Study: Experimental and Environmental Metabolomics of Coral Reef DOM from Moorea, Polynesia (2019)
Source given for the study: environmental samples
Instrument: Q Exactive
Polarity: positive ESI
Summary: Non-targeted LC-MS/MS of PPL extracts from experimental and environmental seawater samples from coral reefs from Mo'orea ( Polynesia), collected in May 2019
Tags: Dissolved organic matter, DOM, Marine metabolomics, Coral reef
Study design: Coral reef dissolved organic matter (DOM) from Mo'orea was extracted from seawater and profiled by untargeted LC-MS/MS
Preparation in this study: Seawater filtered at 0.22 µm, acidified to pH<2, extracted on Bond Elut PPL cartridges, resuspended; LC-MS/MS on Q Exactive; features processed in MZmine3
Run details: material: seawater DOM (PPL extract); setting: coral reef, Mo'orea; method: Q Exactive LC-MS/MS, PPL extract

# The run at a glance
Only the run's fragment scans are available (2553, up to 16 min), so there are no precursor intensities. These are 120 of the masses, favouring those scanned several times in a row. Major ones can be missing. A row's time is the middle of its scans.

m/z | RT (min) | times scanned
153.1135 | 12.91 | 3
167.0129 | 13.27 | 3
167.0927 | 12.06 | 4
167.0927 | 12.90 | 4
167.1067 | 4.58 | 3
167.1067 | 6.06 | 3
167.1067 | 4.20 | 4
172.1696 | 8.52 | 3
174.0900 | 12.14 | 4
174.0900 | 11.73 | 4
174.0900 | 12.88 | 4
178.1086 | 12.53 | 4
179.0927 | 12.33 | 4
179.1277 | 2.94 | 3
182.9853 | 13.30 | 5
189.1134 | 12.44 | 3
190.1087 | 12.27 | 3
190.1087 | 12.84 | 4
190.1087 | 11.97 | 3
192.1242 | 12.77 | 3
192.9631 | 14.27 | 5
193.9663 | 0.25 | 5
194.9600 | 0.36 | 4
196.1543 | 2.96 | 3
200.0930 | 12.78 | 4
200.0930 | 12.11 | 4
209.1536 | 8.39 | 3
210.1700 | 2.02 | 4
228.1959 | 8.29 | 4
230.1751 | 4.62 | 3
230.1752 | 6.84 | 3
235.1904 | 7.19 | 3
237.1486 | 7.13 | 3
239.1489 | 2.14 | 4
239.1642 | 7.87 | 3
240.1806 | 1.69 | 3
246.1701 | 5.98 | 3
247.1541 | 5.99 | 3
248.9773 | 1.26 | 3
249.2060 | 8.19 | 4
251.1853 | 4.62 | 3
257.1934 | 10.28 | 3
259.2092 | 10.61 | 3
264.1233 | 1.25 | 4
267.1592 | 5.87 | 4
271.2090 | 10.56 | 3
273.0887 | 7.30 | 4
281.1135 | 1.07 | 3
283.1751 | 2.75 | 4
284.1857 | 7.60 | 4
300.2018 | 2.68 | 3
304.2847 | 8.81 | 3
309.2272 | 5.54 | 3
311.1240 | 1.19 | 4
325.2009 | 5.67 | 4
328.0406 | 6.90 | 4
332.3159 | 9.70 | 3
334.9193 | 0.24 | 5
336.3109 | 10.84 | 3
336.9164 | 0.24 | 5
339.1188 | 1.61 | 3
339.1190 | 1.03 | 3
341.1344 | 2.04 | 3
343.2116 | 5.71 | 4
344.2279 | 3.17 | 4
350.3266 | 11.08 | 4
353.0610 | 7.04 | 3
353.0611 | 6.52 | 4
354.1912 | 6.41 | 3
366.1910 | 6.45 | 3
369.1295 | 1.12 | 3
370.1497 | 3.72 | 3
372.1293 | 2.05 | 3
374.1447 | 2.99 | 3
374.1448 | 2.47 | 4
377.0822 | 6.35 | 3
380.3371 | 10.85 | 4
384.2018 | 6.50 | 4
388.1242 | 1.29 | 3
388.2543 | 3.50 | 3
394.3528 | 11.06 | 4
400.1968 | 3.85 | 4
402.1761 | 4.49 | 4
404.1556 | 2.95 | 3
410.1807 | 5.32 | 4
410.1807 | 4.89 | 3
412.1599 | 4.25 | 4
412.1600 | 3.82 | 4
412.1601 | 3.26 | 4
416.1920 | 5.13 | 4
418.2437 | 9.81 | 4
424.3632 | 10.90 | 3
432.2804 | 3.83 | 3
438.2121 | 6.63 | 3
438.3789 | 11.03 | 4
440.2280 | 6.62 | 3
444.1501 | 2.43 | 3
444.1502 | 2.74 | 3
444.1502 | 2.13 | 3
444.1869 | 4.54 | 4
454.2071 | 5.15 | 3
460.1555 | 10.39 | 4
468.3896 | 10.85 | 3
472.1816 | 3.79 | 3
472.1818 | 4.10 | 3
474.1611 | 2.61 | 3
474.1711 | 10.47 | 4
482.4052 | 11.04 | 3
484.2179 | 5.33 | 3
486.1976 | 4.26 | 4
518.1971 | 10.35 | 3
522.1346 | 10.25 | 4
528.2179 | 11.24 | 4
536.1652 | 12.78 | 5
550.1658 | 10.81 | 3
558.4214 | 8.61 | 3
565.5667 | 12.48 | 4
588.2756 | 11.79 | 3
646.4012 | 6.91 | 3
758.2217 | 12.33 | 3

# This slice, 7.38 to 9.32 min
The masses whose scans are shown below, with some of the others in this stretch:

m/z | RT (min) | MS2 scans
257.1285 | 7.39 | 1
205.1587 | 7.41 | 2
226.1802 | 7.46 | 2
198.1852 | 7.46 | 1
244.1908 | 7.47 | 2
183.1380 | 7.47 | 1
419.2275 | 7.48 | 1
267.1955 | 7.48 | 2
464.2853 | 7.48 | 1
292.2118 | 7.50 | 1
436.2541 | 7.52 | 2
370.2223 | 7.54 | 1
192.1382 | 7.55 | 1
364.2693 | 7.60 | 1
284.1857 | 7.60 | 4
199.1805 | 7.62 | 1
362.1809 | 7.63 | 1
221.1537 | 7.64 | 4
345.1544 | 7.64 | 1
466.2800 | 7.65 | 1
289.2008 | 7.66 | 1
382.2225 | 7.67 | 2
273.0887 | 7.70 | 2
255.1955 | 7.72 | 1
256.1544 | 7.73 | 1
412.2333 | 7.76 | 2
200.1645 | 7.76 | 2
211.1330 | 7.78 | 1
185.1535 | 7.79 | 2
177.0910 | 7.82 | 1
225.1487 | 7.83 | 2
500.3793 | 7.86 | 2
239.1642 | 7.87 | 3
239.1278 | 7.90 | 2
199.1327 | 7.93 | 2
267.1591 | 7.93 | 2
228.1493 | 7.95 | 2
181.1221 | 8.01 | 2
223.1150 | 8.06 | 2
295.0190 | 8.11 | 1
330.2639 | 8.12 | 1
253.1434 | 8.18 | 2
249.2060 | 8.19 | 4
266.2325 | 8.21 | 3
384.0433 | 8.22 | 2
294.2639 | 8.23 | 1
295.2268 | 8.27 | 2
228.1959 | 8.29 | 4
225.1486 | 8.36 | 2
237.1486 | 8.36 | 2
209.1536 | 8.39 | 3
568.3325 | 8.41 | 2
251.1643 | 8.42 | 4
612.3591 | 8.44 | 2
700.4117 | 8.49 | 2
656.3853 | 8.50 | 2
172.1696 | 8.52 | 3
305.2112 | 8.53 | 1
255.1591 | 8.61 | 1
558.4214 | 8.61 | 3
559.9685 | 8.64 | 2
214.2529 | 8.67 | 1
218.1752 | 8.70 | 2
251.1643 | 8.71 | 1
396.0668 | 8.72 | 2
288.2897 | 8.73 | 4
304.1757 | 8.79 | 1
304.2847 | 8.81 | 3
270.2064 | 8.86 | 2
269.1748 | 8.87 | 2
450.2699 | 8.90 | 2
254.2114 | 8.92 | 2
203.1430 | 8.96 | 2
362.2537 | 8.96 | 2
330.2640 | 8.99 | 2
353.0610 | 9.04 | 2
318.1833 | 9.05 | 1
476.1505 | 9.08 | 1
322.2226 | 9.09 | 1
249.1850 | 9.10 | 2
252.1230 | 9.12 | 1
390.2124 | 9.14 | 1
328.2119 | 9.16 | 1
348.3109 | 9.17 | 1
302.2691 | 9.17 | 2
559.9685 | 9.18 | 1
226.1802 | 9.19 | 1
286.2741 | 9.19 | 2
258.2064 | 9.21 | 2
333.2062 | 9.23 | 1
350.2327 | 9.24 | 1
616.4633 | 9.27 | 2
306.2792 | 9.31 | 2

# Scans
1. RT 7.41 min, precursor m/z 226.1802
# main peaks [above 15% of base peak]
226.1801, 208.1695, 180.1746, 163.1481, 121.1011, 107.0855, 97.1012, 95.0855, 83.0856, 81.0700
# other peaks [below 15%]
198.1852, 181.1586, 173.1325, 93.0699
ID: Level 3: related to the [M+H-H2O]+ ion of Brassylic acid, O=C(O)CCCCCCCCCCCC(=O)O, with +HN -O (-0.9840 Da). Ion formula C13H24NO2+. Suggests O replaced by NH (such as acid to amide). The scaffold is a hypothesis.
Fragment ions: 81.0700 = C6H9+ | 83.0856 = C6H11+ | 93.0699 = C7H9+ | 95.0855 = C7H11+ | 97.1012 = C7H13+ | 107.0855 = C8H11+ | 121.1011 = C9H13+ | 163.1481 = C12H19+ (CH5NO2 lost) | 173.1325 = C13H17+ (2 H2O + NH3 lost) | 180.1746 = C12H22N+ (CH2O2 lost) | 181.1586 = C12H21O+ (CH3NO lost) | 208.1695 = C13H22NO+ (H2O lost) | 226.1801 = C13H24NO2+ (precursor)

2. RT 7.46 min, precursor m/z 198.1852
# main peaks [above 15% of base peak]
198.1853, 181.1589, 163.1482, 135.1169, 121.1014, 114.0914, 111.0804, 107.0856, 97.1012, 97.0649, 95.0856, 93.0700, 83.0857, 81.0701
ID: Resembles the [M+H-H2O]+ spectrum of 3-hydroxylauric acid (CCCCCCCCCC(O)CC(=O)O, m/z 199.1693); the precursor differs by +HN -O. Ion formula C12H24NO+. Likely change: O replaced by NH (such as acid to amide). The link is tentative.
Fragment ions: 81.0701 = C6H9+ | 83.0857 = C6H11+ | 93.0700 = C7H9+ | 95.0856 = C7H11+ | 97.0649 = C6H9O+ | 97.1012 = C7H13+ | 107.0856 = C8H11+ | 111.0804 = C7H11O+ (C5H13N lost) | 114.0914 = C6H12NO+ (C6H12 lost) | 121.1014 = C9H13+ | 135.1169 = C10H15+ | 163.1482 = C12H19+ (H2O + NH3 lost) | 181.1589 = C12H21O+ (NH3 lost) | 198.1853 = C12H24NO+ (precursor)

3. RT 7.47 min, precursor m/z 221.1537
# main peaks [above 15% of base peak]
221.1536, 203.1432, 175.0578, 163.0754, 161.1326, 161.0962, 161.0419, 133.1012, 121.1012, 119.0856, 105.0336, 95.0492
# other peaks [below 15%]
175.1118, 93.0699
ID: Ion C14H21O2+, likely [M+H]+ of C14H20O2; structure open. Confidence 0.89.
Fragment ions: 93.0699 = C7H9+ | 95.0492 = C6H7O+ | 105.0336 = C7H5O+ | 119.0856 = C9H11+ | 121.1012 = C9H13+ | 133.1012 = C10H13+ (C4H8O2 lost) | 161.0962 = C11H13O+ (C3H8O lost) | 161.1326 = C12H17+ (C2H4O2 lost) | 163.0754 = C10H11O2+ (C4H10 lost) | 175.1118 = C12H15O+ (C2H6O lost) | 203.1432 = C14H19O+ (H2O lost) | 221.1536 = C14H21O2+ (precursor)

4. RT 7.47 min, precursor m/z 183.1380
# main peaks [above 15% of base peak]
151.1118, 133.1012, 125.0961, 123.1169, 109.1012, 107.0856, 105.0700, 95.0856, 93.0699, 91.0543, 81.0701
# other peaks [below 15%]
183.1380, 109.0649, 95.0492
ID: Ion formula C11H19O2+; adduct and structure open. Confidence 1.00.
Fragment ions: 81.0701 = C6H9+ | 91.0543 = C7H7+ | 93.0699 = C7H9+ (C4H10O2 lost) | 95.0492 = C6H7O+ (C5H12O lost) | 95.0856 = C7H11+ (C4H8O2 lost) | 105.0700 = C8H9+ | 107.0856 = C8H11+ (C3H8O2 lost) | 109.0649 = C7H9O+ (C4H10O lost) | 109.1012 = C8H13+ (C3H6O2 lost) | 123.1169 = C9H15+ (C2H4O2 lost) | 125.0961 = C8H13O+ (C3H6O lost) | 133.1012 = C10H13+ | 151.1118 = C10H15O+ (CH4O lost) | 183.1380 = C11H19O2+ (precursor)

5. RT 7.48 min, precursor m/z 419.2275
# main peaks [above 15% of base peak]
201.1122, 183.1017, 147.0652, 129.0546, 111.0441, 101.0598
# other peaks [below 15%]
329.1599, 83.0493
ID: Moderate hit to (AA-BD)2 linear, O=C(O)CCCCC(=O)OCCCCOC(=O)CCCCC(=O)OCCCCO; C20H34O9 as [M+H]+. The formula is firmer than the structure.
Fragment ions: 83.0493 = C5H7O+ | 101.0598 = C5H9O2+ | 111.0441 = C6H7O2+ | 129.0546 = C6H9O3+ | 147.0652 = C6H11O4+ | 183.1017 = C10H15O3+ | 201.1122 = C10H17O4+ | 329.1599 = C16H25O7+ (C4H10O2 lost)

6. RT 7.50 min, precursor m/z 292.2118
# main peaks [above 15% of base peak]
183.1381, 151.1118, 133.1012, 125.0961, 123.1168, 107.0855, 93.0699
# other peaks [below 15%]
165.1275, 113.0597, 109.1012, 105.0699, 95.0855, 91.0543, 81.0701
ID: Ion formula C14H30NO5+; adduct and structure open. Confidence 0.96.
Fragment ions: 81.0701 = C6H9+ | 93.0699 = C7H9+ | 105.0699 = C8H9+ | 107.0855 = C8H11+ | 109.1012 = C8H13+ | 113.0597 = C6H9O2+ | 123.1168 = C9H15+ | 125.0961 = C8H13O+ | 133.1012 = C10H13+ | 151.1118 = C10H15O+ | 165.1275 = C11H17O+ | 183.1381 = C11H19O2+

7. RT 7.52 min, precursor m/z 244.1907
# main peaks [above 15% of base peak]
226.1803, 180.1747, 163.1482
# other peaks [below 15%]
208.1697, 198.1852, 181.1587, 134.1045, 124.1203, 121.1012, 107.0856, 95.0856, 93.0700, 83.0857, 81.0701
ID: Ion C13H26NO3+, likely [M+H]+ of C13H25NO3; structure open. Confidence 0.97. Class: Fatty Acyls.
Fragment ions: 81.0701 = C6H9+ | 83.0857 = C6H11+ | 93.0700 = C7H9+ | 95.0856 = C7H11+ | 107.0856 = C8H11+ | 121.1012 = C9H13+ | 163.1482 = C12H19+ | 180.1747 = C12H22N+ (CH2O2 + H2O lost) | 181.1587 = C12H21O+ (CH5NO2 lost) | 198.1852 = C12H24NO+ (CH2O2 lost) | 208.1697 = C13H22NO+ (2 H2O lost) | 226.1803 = C13H24NO2+ (H2O lost)
Chance of each structure for C13H25NO3 [M+H]+: 13-amino-13-oxotridecanoic acid, NC(=O)CCCCCCCCCCCC(=O)O (in silico) (0.21) | none of these (0.79)

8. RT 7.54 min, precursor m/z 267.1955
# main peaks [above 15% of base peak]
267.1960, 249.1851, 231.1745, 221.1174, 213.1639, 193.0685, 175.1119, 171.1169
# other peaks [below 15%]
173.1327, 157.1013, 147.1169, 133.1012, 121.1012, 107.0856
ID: Ion C16H27O3+, likely [M+H]+ of C16H26O3; structure open. Confidence 0.94.
Fragment ions: 107.0856 = C8H11+ | 121.1012 = C9H13+ | 133.1012 = C10H13+ | 147.1169 = C11H15+ | 171.1169 = C13H15+ | 173.1327 = C13H17+ | 213.1639 = C16H21+ (3 H2O lost) | 231.1745 = C16H23O+ (2 H2O lost) | 249.1851 = C16H25O2+ (H2O lost) | 267.1960 = C16H27O3+ (precursor)

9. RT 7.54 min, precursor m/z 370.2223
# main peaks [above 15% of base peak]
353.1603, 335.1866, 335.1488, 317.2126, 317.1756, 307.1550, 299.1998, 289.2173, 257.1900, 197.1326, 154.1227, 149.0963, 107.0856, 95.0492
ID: Ion formula C19H32NO6+; adduct and structure open. Confidence 0.98.
Fragment ions: 95.0492 = C6H7O+ | 107.0856 = C8H11+ | 149.0963 = C10H13O+ | 154.1227 = C9H16NO+ | 197.1326 = C15H17+ | 257.1900 = C18H25O+ | 307.1550 = C17H23O5+ | 317.1756 = C19H25O4+ (2 H2O + NH3 lost) | 335.1866 = C19H27O5+ (H2O + NH3 lost)

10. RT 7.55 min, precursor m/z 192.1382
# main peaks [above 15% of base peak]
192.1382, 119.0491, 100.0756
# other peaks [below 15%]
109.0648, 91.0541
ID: DEET, CCN(CC)C(=O)c1cccc(C)c1; C12H17NO, [M+H]+. No standard was run. Confidence 0.94.
Fragment ions: 100.0756 = C5H10NO+ (piece *C(=O)N(CC)CC) | 119.0491 = C8H7O+ (piece *C(=O)c1cccc(C)c1) | 192.1382 = C12H18NO+ (precursor)
Chance of each structure for C12H17NO [M+H]+: DEET, CCN(CC)C(=O)c1cccc(C)c1 (0.94) | none of these (0.06)

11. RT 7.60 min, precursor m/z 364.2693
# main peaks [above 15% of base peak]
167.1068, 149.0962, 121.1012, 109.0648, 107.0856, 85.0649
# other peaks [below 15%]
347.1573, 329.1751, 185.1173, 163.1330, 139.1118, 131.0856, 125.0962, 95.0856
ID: Ion C18H38NO6+, likely [M+NH4]+ of C18H34O6; structure open. Confidence 0.98.
Fragment ions: 85.0649 = C5H9O+ | 95.0856 = C7H11+ | 107.0856 = C8H11+ | 109.0648 = C7H9O+ | 121.1012 = C9H13+ | 125.0962 = C8H13O+ | 131.0856 = C10H11+ | 139.1118 = C9H15O+ | 149.0962 = C10H13O+ | 163.1330 = C8H19O3+ | 167.1068 = C10H15O2+ | 185.1173 = C10H17O3+

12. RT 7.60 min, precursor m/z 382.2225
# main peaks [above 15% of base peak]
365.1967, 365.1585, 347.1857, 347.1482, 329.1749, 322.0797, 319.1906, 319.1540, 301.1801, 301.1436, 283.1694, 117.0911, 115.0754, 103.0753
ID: Ion C20H32NO6+, likely [M+NH4]+ of C20H28O6; structure open. Confidence 0.96.
Fragment ions: 103.0753 = C5H11O2+ | 115.0754 = C6H11O2+ | 117.0911 = C6H13O2+ | 283.1694 = C19H23O2+ | 301.1436 = C18H21O4+ | 301.1801 = C19H25O3+ | 319.1540 = C18H23O5+ | 319.1906 = C19H27O4+ (CH5NO2 lost) | 329.1749 = C20H25O4+ (2 H2O + NH3 lost) | 347.1857 = C20H27O5+ (H2O + NH3 lost) | 365.1967 = C20H29O6+ (NH3 lost)

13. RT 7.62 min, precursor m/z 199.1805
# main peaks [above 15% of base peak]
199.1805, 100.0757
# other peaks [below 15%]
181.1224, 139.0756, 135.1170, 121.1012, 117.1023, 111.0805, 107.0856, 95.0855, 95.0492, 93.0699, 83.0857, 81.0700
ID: Ion C11H23N2O+, likely [M+H]+ of C11H22N2O; structure open. Confidence 0.98.
Fragment ions: 83.0857 = C6H11+ | 100.0757 = C5H10NO+ (C6H13N lost) | 107.0856 = C8H11+ | 117.1023 = C5H13N2O+ (C6H10 lost) | 121.1012 = C9H13+ | 199.1805 = C11H23N2O+ (precursor)

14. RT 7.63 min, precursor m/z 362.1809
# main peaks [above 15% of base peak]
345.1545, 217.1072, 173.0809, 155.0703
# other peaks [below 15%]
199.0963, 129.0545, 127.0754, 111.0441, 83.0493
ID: Ion C16H28NO8+, likely [M+NH4]+ of C16H24O8; structure open. Confidence 0.99.
Fragment ions: 111.0441 = C6H7O2+ | 155.0703 = C8H11O3+ | 173.0809 = C8H13O4+ | 217.1072 = C10H17O5+ | 345.1545 = C16H25O8+ (NH3 lost)
Chance of each structure for C16H24O8 [M+NH4]+: 1,4,11,14-tetraoxacycloicosane-5,10,15,20-tetrone, O=C1CCCCC(=O)OCCOC(=O)CCCCC(=O)OCCO1 (0.44) | 1,6,11,16-tetraoxacycloicosane-2,5,12,15-tetrone, O=C1CCC(=O)OCCCCOC(=O)CCC(=O)OCCCCO1 (0.03) | none of these (0.53)

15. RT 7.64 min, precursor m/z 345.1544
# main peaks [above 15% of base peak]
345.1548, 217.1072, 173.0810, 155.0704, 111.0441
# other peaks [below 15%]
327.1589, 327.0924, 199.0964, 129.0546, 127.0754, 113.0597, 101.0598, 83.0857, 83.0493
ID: Elutes with scan 14, and together they fit one molecule, C16H24O8, as [M+NH4]+ there and [M+H]+ here. That would make the ion C16H25O8+.
Fragment ions: 83.0493 = C5H7O+ | 83.0857 = C6H11+ | 101.0598 = C5H9O2+ | 111.0441 = C6H7O2+ | 127.0754 = C7H11O2+ | 129.0546 = C6H9O3+ | 155.0704 = C8H11O3+ | 173.0810 = C8H13O4+ | 217.1072 = C10H17O5+ | 345.1548 = C16H25O8+ (precursor)

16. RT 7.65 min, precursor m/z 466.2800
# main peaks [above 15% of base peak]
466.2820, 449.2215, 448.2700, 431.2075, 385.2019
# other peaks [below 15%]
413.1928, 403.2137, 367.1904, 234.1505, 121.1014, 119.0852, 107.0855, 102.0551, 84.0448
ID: Best ion formula, uncertain: C25H40NO7+. Confidence 0.88.
Fragment ions: 84.0448 = C4H6NO+ | 102.0551 = C4H8NO2+ | 107.0855 = C8H11+ | 119.0852 = C9H11+ | 121.1014 = C9H13+ | 367.1904 = C23H27O4+ | 385.2019 = C23H29O5+ | 448.2700 = C25H38NO6+ (H2O lost) | 466.2820 = C25H40NO7+ (precursor)

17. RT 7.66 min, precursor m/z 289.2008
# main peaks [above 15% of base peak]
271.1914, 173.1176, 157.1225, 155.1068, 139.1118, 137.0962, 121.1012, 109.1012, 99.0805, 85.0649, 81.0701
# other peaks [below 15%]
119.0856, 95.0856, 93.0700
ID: Ion formula C15H29O5+; adduct and structure open. Confidence 0.98.
Fragment ions: 81.0701 = C6H9+ | 85.0649 = C5H9O+ | 93.0700 = C7H9+ | 95.0856 = C7H11+ | 99.0805 = C6H11O+ | 109.1012 = C8H13+ | 119.0856 = C9H11+ | 121.1012 = C9H13+ | 137.0962 = C9H13O+ | 139.1118 = C9H15O+ | 155.1068 = C9H15O2+ | 157.1225 = C9H17O2+ | 173.1176 = C9H17O3+ | 271.1914 = C15H27O4+ (H2O lost)

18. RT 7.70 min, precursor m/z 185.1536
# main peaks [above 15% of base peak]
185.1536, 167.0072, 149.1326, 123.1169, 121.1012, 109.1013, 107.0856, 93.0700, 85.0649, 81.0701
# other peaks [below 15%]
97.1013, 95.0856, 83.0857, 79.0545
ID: Ion C11H21O2+, likely [M+H]+ of C11H20O2; structure open. Confidence 0.89.
Fragment ions: 79.0545 = C6H7+ | 81.0701 = C6H9+ | 83.0857 = C6H11+ | 85.0649 = C5H9O+ | 93.0700 = C7H9+ | 95.0856 = C7H11+ (C4H10O2 lost) | 97.1013 = C7H13+ (C4H8O2 lost) | 107.0856 = C8H11+ | 109.1013 = C8H13+ (C3H8O2 lost) | 121.1012 = C9H13+ | 123.1169 = C9H15+ (C2H6O2 lost) | 149.1326 = C11H17+ (2 H2O lost) | 185.1536 = C11H21O2+ (precursor)

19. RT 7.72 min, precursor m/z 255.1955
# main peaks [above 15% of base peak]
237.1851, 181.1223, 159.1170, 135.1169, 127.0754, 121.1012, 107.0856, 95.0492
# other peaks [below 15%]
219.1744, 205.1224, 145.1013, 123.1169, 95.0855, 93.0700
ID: Ion C15H27O3+, likely [M+H]+ of C15H26O3; structure open. Confidence 0.90.
Fragment ions: 93.0700 = C7H9+ | 95.0492 = C6H7O+ | 95.0855 = C7H11+ | 107.0856 = C8H11+ | 121.1012 = C9H13+ | 123.1169 = C9H15+ | 127.0754 = C7H11O2+ | 135.1169 = C10H15+ | 159.1170 = C12H15+ | 181.1223 = C11H17O2+ (C4H10O lost) | 219.1744 = C15H23O+ (2 H2O lost) | 237.1851 = C15H25O2+ (H2O lost)

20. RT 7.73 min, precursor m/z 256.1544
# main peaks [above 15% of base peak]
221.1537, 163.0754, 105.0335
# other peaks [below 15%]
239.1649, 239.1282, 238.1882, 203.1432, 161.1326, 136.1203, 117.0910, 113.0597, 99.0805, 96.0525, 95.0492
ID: Ion C13H22NO4+, likely [M+NH4]+ of C13H18O4; structure open. Confidence 0.98.
Fragment ions: 95.0492 = C6H7O+ | 99.0805 = C6H11O+ | 105.0335 = C7H5O+ | 113.0597 = C6H9O2+ | 117.0910 = C6H13O2+ | 163.0754 = C10H11O2+
Chance of each structure for C13H18O4 [M+NH4]+: 1-(2-hydroxypropoxy)propan-2-yl benzoate, CC(O)COCC(C)OC(=O)c1ccccc1 (0.08) | 2-(2-hydroxypropoxy)propyl benzoate, CC(O)COC(C)COC(=O)c1ccccc1 (0.05) | 3-(3-hydroxypropoxy)propyl benzoate, O=C(OCCCOCCCO)c1ccccc1 (0.04) | none of these (0.83)

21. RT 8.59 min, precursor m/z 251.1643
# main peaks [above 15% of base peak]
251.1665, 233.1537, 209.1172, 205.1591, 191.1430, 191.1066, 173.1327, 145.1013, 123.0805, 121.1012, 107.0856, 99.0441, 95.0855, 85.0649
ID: Ion formula C15H23O3+; adduct and structure open. Confidence 1.00.
Fragment ions: 85.0649 = C5H9O+ | 95.0855 = C7H11+ | 99.0441 = C5H7O2+ | 107.0856 = C8H11+ | 121.1012 = C9H13+ | 123.0805 = C8H11O+ | 145.1013 = C11H13+ | 173.1327 = C13H17+ (C2H6O3 lost) | 191.1066 = C12H15O2+ (C3H8O lost) | 191.1430 = C13H19O+ (C2H4O2 lost) | 205.1591 = C14H21O+ (CH2O2 lost) | 209.1172 = C12H17O3+ (C3H6 lost) | 233.1537 = C15H21O2+ (H2O lost) | 251.1665 = C15H23O3+ (precursor)

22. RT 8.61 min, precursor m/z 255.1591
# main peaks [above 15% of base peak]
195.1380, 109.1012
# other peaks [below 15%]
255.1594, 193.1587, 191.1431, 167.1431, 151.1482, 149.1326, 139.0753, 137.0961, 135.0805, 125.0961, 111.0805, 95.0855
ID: Ion formula C14H23O4+; adduct and structure open. Confidence 0.99.
Fragment ions: 95.0855 = C7H11+ | 109.1012 = C8H13+ | 125.0961 = C8H13O+ | 135.0805 = C9H11O+ | 137.0961 = C9H13O+ | 139.0753 = C8H11O2+ | 149.1326 = C11H17+ | 151.1482 = C11H19+ | 167.1431 = C11H19O+ (C3H4O3 lost) | 191.1431 = C13H19O+ (CH2O2 + H2O lost) | 193.1587 = C13H21O+ (CH2O3 lost) | 195.1380 = C12H19O2+ (C2H4O2 lost) | 255.1594 = C14H23O4+ (precursor)

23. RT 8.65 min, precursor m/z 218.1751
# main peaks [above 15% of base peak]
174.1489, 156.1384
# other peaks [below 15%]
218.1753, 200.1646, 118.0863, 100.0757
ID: Ion formula C11H24NO3+; adduct and structure open. Confidence 1.00.
Fragment ions: 100.0757 = C5H10NO+ | 118.0863 = C5H12NO2+ | 156.1384 = C9H18NO+ (C2H6O2 lost) | 174.1489 = C9H20NO2+ (C2H4O lost) | 200.1646 = C11H22NO2+ (H2O lost) | 218.1753 = C11H24NO3+ (precursor)

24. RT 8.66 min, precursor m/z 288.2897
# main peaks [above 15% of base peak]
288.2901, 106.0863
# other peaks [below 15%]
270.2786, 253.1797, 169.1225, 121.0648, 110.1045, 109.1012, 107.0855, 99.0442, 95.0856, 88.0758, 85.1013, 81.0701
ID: Ion formula C17H38NO2+; adduct and structure open. Confidence 0.99.
Fragment ions: 85.1013 = C6H13+ | 95.0856 = C7H11+ | 109.1012 = C8H13+ | 288.2901 = C17H38NO2+ (precursor)

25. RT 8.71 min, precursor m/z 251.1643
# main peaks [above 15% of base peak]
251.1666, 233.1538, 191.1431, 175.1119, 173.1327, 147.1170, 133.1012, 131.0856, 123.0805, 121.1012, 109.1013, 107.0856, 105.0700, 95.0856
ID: Ion formula C15H23O3+; adduct and structure open. Confidence 1.00.
Fragment ions: 95.0856 = C7H11+ | 105.0700 = C8H9+ | 107.0856 = C8H11+ | 109.1013 = C8H13+ | 121.1012 = C9H13+ | 123.0805 = C8H11O+ | 131.0856 = C10H11+ | 133.1012 = C10H13+ | 147.1170 = C11H15+ | 173.1327 = C13H17+ (C2H6O3 lost) | 175.1119 = C12H15O+ (C3H8O2 lost) | 191.1431 = C13H19O+ (C2H4O2 lost) | 233.1538 = C15H21O2+ (H2O lost) | 251.1666 = C15H23O3+ (precursor)

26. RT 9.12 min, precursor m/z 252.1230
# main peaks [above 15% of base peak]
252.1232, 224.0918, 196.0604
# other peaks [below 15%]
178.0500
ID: Ion formula C13H18NO4+; adduct and structure open. Confidence 1.00. Class: Pyridines and derivatives.
Fragment ions: 196.0604 = C9H10NO4+ (C4H8 lost) | 224.0918 = C11H14NO4+ (C2H4 lost) | 252.1232 = C13H18NO4+ (precursor)

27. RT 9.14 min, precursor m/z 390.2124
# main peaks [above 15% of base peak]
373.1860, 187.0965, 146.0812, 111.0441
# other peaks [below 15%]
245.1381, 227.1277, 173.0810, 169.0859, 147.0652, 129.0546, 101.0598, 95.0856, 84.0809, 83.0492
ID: Ion formula C18H32NO8+; adduct and structure open. Confidence 0.96.
Fragment ions: 83.0492 = C5H7O+ | 101.0598 = C5H9O2+ | 111.0441 = C6H7O2+ | 129.0546 = C6H9O3+ | 169.0859 = C9H13O3+ | 187.0965 = C9H15O4+ | 227.1277 = C12H19O4+ | 245.1381 = C12H21O5+ | 373.1860 = C18H29O8+ (NH3 lost)

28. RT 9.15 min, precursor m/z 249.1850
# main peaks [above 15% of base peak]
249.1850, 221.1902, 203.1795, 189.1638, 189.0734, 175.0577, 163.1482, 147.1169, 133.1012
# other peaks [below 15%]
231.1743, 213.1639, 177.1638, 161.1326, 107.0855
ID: Ion formula C16H25O2+; adduct and structure open. Confidence 1.00.
Fragment ions: 107.0855 = C8H11+ | 133.1012 = C10H13+ | 147.1169 = C11H15+ | 161.1326 = C12H17+ (C4H8O2 lost) | 163.1482 = C12H19+ (C4H6O2 lost) | 177.1638 = C13H21+ (C3H4O2 lost) | 189.1638 = C14H21+ (C2H4O2 lost) | 203.1795 = C15H23+ (CH2O2 lost) | 213.1639 = C16H21+ (2 H2O lost) | 221.1902 = C15H25O+ (CO lost) | 231.1743 = C16H23O+ (H2O lost) | 249.1850 = C16H25O2+ (precursor)

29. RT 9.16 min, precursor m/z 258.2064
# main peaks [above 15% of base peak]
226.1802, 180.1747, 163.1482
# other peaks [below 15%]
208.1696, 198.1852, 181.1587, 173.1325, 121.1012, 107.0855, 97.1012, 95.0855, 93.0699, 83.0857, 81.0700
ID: Ion formula C14H28NO3+; adduct and structure open. Confidence 1.00.
Fragment ions: 81.0700 = C6H9+ | 83.0857 = C6H11+ | 93.0699 = C7H9+ | 95.0855 = C7H11+ | 97.1012 = C7H13+ | 107.0855 = C8H11+ | 121.1012 = C9H13+ | 163.1482 = C12H19+ | 173.1325 = C13H17+ | 180.1747 = C12H22N+ (C2H6O3 lost) | 181.1587 = C12H21O+ (C2H7NO2 lost) | 198.1852 = C12H24NO+ (C2H4O2 lost) | 208.1696 = C13H22NO+ | 226.1802 = C13H24NO2+ (CH4O lost)

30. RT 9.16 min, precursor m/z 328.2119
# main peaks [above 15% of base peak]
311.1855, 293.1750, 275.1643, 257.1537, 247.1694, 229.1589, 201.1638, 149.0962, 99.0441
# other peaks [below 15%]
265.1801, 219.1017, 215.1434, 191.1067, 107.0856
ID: Ion C17H30NO5+, likely [M+NH4]+ of C17H26O5; structure open. Confidence 1.00.
Fragment ions: 99.0441 = C5H7O2+ | 107.0856 = C8H11+ | 149.0962 = C10H13O+ | 201.1638 = C15H21+ | 215.1434 = C15H19O+ | 229.1589 = C16H21O+ | 247.1694 = C16H23O2+ | 257.1537 = C17H21O2+ | 265.1801 = C16H25O3+ (CH5NO2 lost) | 275.1643 = C17H23O3+ (2 H2O + NH3 lost) | 293.1750 = C17H25O4+ (H2O + NH3 lost) | 311.1855 = C17H27O5+ (NH3 lost)

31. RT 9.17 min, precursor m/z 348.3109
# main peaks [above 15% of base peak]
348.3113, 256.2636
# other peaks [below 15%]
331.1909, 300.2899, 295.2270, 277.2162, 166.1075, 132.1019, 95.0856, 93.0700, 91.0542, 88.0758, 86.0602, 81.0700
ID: Ion formula C19H42NO4+; adduct and structure open. Confidence 0.98. Class: Organonitrogen compounds.
Fragment ions: 81.0700 = C6H9+ | 86.0602 = C4H8NO+ | 88.0758 = C4H10NO+ | 91.0542 = C7H7+ | 93.0700 = C7H9+ | 95.0856 = C7H11+ | 132.1019 = C6H14NO2+ | 166.1075 = C6H16NO4+ | 256.2636 = C16H34NO+ (C3H8O3 lost) | 300.2899 = C18H38NO2+ (CH4O2 lost) | 348.3113 = C19H42NO4+ (precursor)

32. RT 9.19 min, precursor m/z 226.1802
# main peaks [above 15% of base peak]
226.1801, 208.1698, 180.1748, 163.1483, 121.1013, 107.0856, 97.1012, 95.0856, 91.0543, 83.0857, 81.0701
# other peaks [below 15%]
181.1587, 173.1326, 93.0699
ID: Level 3: related to the [M+H-H2O]+ ion of Brassylic acid, O=C(O)CCCCCCCCCCCC(=O)O, with +HN -O (-0.9840 Da). That gives C13H24NO2+. Suggests O replaced by NH (such as acid to amide). Treat the relationship as a lead only.
Fragment ions: 81.0701 = C6H9+ | 83.0857 = C6H11+ | 91.0543 = C7H7+ | 93.0699 = C7H9+ | 95.0856 = C7H11+ | 97.1012 = C7H13+ | 107.0856 = C8H11+ | 121.1013 = C9H13+ | 163.1483 = C12H19+ (CH5NO2 lost) | 173.1326 = C13H17+ (2 H2O + NH3 lost) | 180.1748 = C12H22N+ (CH2O2 lost) | 181.1587 = C12H21O+ (CH3NO lost) | 208.1698 = C13H22NO+ (H2O lost) | 226.1801 = C13H24NO2+ (precursor)

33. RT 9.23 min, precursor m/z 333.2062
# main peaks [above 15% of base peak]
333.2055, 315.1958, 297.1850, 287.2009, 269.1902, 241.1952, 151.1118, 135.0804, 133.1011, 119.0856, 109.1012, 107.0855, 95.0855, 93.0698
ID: Ion formula C20H29O4+; adduct and structure open. Confidence 1.00.
Fragment ions: 93.0698 = C7H9+ | 95.0855 = C7H11+ | 107.0855 = C8H11+ | 109.1012 = C8H13+ | 119.0856 = C9H11+ | 133.1011 = C10H13+ | 135.0804 = C9H11O+ | 151.1118 = C10H15O+ | 241.1952 = C18H25+ (C2H4O4 lost) | 269.1902 = C19H25O+ (CH2O2 + H2O lost) | 287.2009 = C19H27O2+ (CH2O2 lost) | 297.1850 = C20H25O2+ (2 H2O lost) | 315.1958 = C20H27O3+ (H2O lost) | 333.2055 = C20H29O4+ (precursor)

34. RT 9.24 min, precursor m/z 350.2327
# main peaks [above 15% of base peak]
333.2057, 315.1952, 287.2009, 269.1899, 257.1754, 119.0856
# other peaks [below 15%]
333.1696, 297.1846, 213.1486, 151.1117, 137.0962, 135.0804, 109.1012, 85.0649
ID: Ion C20H32NO4+, likely [M+NH4]+ of C20H28O4; structure open. Confidence 0.99.
Fragment ions: 85.0649 = C5H9O+ | 109.1012 = C8H13+ | 119.0856 = C9H11+ | 135.0804 = C9H11O+ | 137.0962 = C9H13O+ | 151.1117 = C10H15O+ | 213.1486 = C12H21O3+ | 257.1754 = C14H25O4+ (C6H7N lost) | 269.1899 = C19H25O+ | 287.2009 = C19H27O2+ (CH5NO2 lost) | 297.1846 = C20H25O2+ (2 H2O + NH3 lost) | 315.1952 = C20H27O3+ (H2O + NH3 lost) | 333.2057 = C20H29O4+ (NH3 lost)

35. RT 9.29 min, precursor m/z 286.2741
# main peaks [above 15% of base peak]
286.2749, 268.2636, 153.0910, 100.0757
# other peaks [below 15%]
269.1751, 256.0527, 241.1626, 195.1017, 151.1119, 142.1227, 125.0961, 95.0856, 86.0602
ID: Ion C17H36NO2+, likely [M+H]+ of C17H35NO2; structure open. Confidence 0.86.
Fragment ions: 86.0602 = C4H8NO+ | 100.0757 = C5H10NO+ | 125.0961 = C8H13O+ | 142.1227 = C8H16NO+ | 151.1119 = C10H15O+ | 268.2636 = C17H34NO+ (H2O lost) | 286.2749 = C17H36NO2+ (precursor)

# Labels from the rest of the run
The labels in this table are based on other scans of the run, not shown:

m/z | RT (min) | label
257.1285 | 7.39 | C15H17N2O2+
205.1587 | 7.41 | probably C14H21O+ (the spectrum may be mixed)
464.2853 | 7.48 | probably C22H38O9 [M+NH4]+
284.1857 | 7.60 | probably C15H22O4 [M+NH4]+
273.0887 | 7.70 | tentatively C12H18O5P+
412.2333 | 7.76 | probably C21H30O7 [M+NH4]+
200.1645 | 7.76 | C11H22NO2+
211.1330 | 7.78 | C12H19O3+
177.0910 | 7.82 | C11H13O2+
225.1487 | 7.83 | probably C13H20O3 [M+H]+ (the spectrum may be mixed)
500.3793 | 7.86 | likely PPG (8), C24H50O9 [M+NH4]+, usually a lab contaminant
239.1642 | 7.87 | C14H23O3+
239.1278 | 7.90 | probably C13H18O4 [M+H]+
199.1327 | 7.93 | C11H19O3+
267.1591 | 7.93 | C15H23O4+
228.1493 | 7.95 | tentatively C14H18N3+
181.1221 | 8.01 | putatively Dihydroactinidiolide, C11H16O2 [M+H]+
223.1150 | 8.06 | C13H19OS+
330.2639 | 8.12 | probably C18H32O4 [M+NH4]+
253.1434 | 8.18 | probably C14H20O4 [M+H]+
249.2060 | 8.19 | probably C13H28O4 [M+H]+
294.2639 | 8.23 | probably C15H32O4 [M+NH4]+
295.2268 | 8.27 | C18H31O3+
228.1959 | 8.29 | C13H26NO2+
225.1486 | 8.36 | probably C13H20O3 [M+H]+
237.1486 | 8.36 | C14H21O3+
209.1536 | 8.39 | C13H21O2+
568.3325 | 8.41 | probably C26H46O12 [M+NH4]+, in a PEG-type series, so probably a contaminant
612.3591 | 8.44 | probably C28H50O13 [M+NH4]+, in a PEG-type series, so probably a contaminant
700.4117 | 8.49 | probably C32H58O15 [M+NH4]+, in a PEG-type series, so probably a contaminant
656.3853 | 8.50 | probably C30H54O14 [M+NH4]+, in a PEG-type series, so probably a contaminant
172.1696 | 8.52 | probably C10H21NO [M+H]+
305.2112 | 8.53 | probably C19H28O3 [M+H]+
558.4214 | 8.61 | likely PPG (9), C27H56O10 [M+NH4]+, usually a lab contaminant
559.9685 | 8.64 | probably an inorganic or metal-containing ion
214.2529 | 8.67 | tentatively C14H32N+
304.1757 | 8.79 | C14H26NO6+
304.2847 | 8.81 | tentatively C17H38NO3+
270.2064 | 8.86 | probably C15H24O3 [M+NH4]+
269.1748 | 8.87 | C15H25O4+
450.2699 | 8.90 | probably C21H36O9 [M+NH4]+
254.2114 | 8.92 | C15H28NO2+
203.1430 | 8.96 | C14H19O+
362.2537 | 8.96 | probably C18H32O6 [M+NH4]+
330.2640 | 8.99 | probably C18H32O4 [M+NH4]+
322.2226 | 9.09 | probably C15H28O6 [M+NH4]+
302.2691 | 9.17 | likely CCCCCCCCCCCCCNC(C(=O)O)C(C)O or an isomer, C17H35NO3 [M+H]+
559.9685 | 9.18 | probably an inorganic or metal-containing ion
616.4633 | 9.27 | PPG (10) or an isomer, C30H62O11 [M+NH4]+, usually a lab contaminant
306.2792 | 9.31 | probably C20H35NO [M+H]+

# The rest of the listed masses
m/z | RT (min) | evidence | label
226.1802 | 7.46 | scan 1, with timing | probably [M+H-H2O]+ of the molecule that gives 244.1908 (C13H25NO3)
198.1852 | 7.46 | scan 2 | C12H24NO+
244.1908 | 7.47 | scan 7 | probably C13H25NO3 [M+H]+
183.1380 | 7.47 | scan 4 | C11H19O2+
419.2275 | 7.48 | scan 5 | tentatively (AA-BD)2 linear or an isomer, C20H34O9 [M+H]+, usually a lab contaminant
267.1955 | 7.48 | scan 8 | probably C16H26O3 [M+H]+
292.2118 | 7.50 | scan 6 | C14H30NO5+
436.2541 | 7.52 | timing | probably [M+NH4]+ of the molecule that gives 419.2275 (tentatively (AA-BD)2 linear or an isomer), usually a lab contaminant
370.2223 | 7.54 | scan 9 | C19H32NO6+
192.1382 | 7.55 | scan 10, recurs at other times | DEET, C12H17NO [M+H]+ (perhaps background, or a peak's tail)
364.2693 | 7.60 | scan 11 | probably C18H34O6 [M+NH4]+
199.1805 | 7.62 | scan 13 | probably C11H22N2O [M+H]+
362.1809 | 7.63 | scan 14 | probably C16H24O8 [M+NH4]+
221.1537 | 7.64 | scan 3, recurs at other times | probably C14H20O2 [M+H]+ (perhaps background, or a peak's tail)
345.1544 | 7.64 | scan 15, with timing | probably [M+H]+ of the molecule that gives 362.1809 (C16H24O8)
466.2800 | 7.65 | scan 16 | tentatively C25H40NO7+
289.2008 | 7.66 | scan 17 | C15H29O5+
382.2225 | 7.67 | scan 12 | probably C20H28O6 [M+NH4]+
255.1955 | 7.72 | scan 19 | probably C15H26O3 [M+H]+
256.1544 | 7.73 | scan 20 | probably C13H18O4 [M+NH4]+
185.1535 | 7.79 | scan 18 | probably C11H20O2 [M+H]+
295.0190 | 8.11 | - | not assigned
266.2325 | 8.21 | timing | probably [M+NH4]+ of the molecule that gives 249.2060 (C13H28O4)
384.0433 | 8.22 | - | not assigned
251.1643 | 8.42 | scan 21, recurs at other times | C15H23O3+ (perhaps background, or a peak's tail)
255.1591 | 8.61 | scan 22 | C14H23O4+
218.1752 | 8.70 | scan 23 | C11H24NO3+
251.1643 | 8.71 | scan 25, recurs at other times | C15H23O3+ (perhaps background, or a peak's tail)
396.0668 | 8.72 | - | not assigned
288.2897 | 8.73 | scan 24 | C17H38NO2+
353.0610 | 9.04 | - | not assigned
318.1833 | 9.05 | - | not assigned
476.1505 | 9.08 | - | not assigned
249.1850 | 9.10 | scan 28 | C16H25O2+
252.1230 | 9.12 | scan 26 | C13H18NO4+
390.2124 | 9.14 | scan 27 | C18H32NO8+
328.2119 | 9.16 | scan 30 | probably C17H26O5 [M+NH4]+
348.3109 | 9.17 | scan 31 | C19H42NO4+
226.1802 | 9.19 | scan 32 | C13H24NO2+
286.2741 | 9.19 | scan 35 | probably C17H35NO2 [M+H]+
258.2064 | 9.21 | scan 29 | C14H28NO3+
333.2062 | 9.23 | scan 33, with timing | probably [M+H]+ of the molecule that gives 350.2327 (C20H28O4)
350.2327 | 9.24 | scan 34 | probably C20H28O4 [M+NH4]+

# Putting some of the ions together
- At 7.47 min, 2 masses probably come from one molecule, C13H25NO3: 244.1908 [M+H]+ and 226.1802 [M+H-H2O]+.
- At 7.48 min, 2 masses probably come from one molecule, tentatively (AA-BD)2 linear or an isomer (C20H34O9), usually a lab contaminant: 419.2275 [M+H]+ and 436.2541 [M+NH4]+.
- At 7.63 min, 2 masses probably come from one molecule, C16H24O8: 362.1809 [M+NH4]+ and 345.1544 [M+H]+.
- At 8.19 min, 2 masses probably come from one molecule, C13H28O4: 249.2060 [M+H]+ and 266.2325 [M+NH4]+.
- At 9.24 min, 2 masses probably come from one molecule, C20H28O4: 350.2327 [M+NH4]+ and 333.2062 [M+H]+.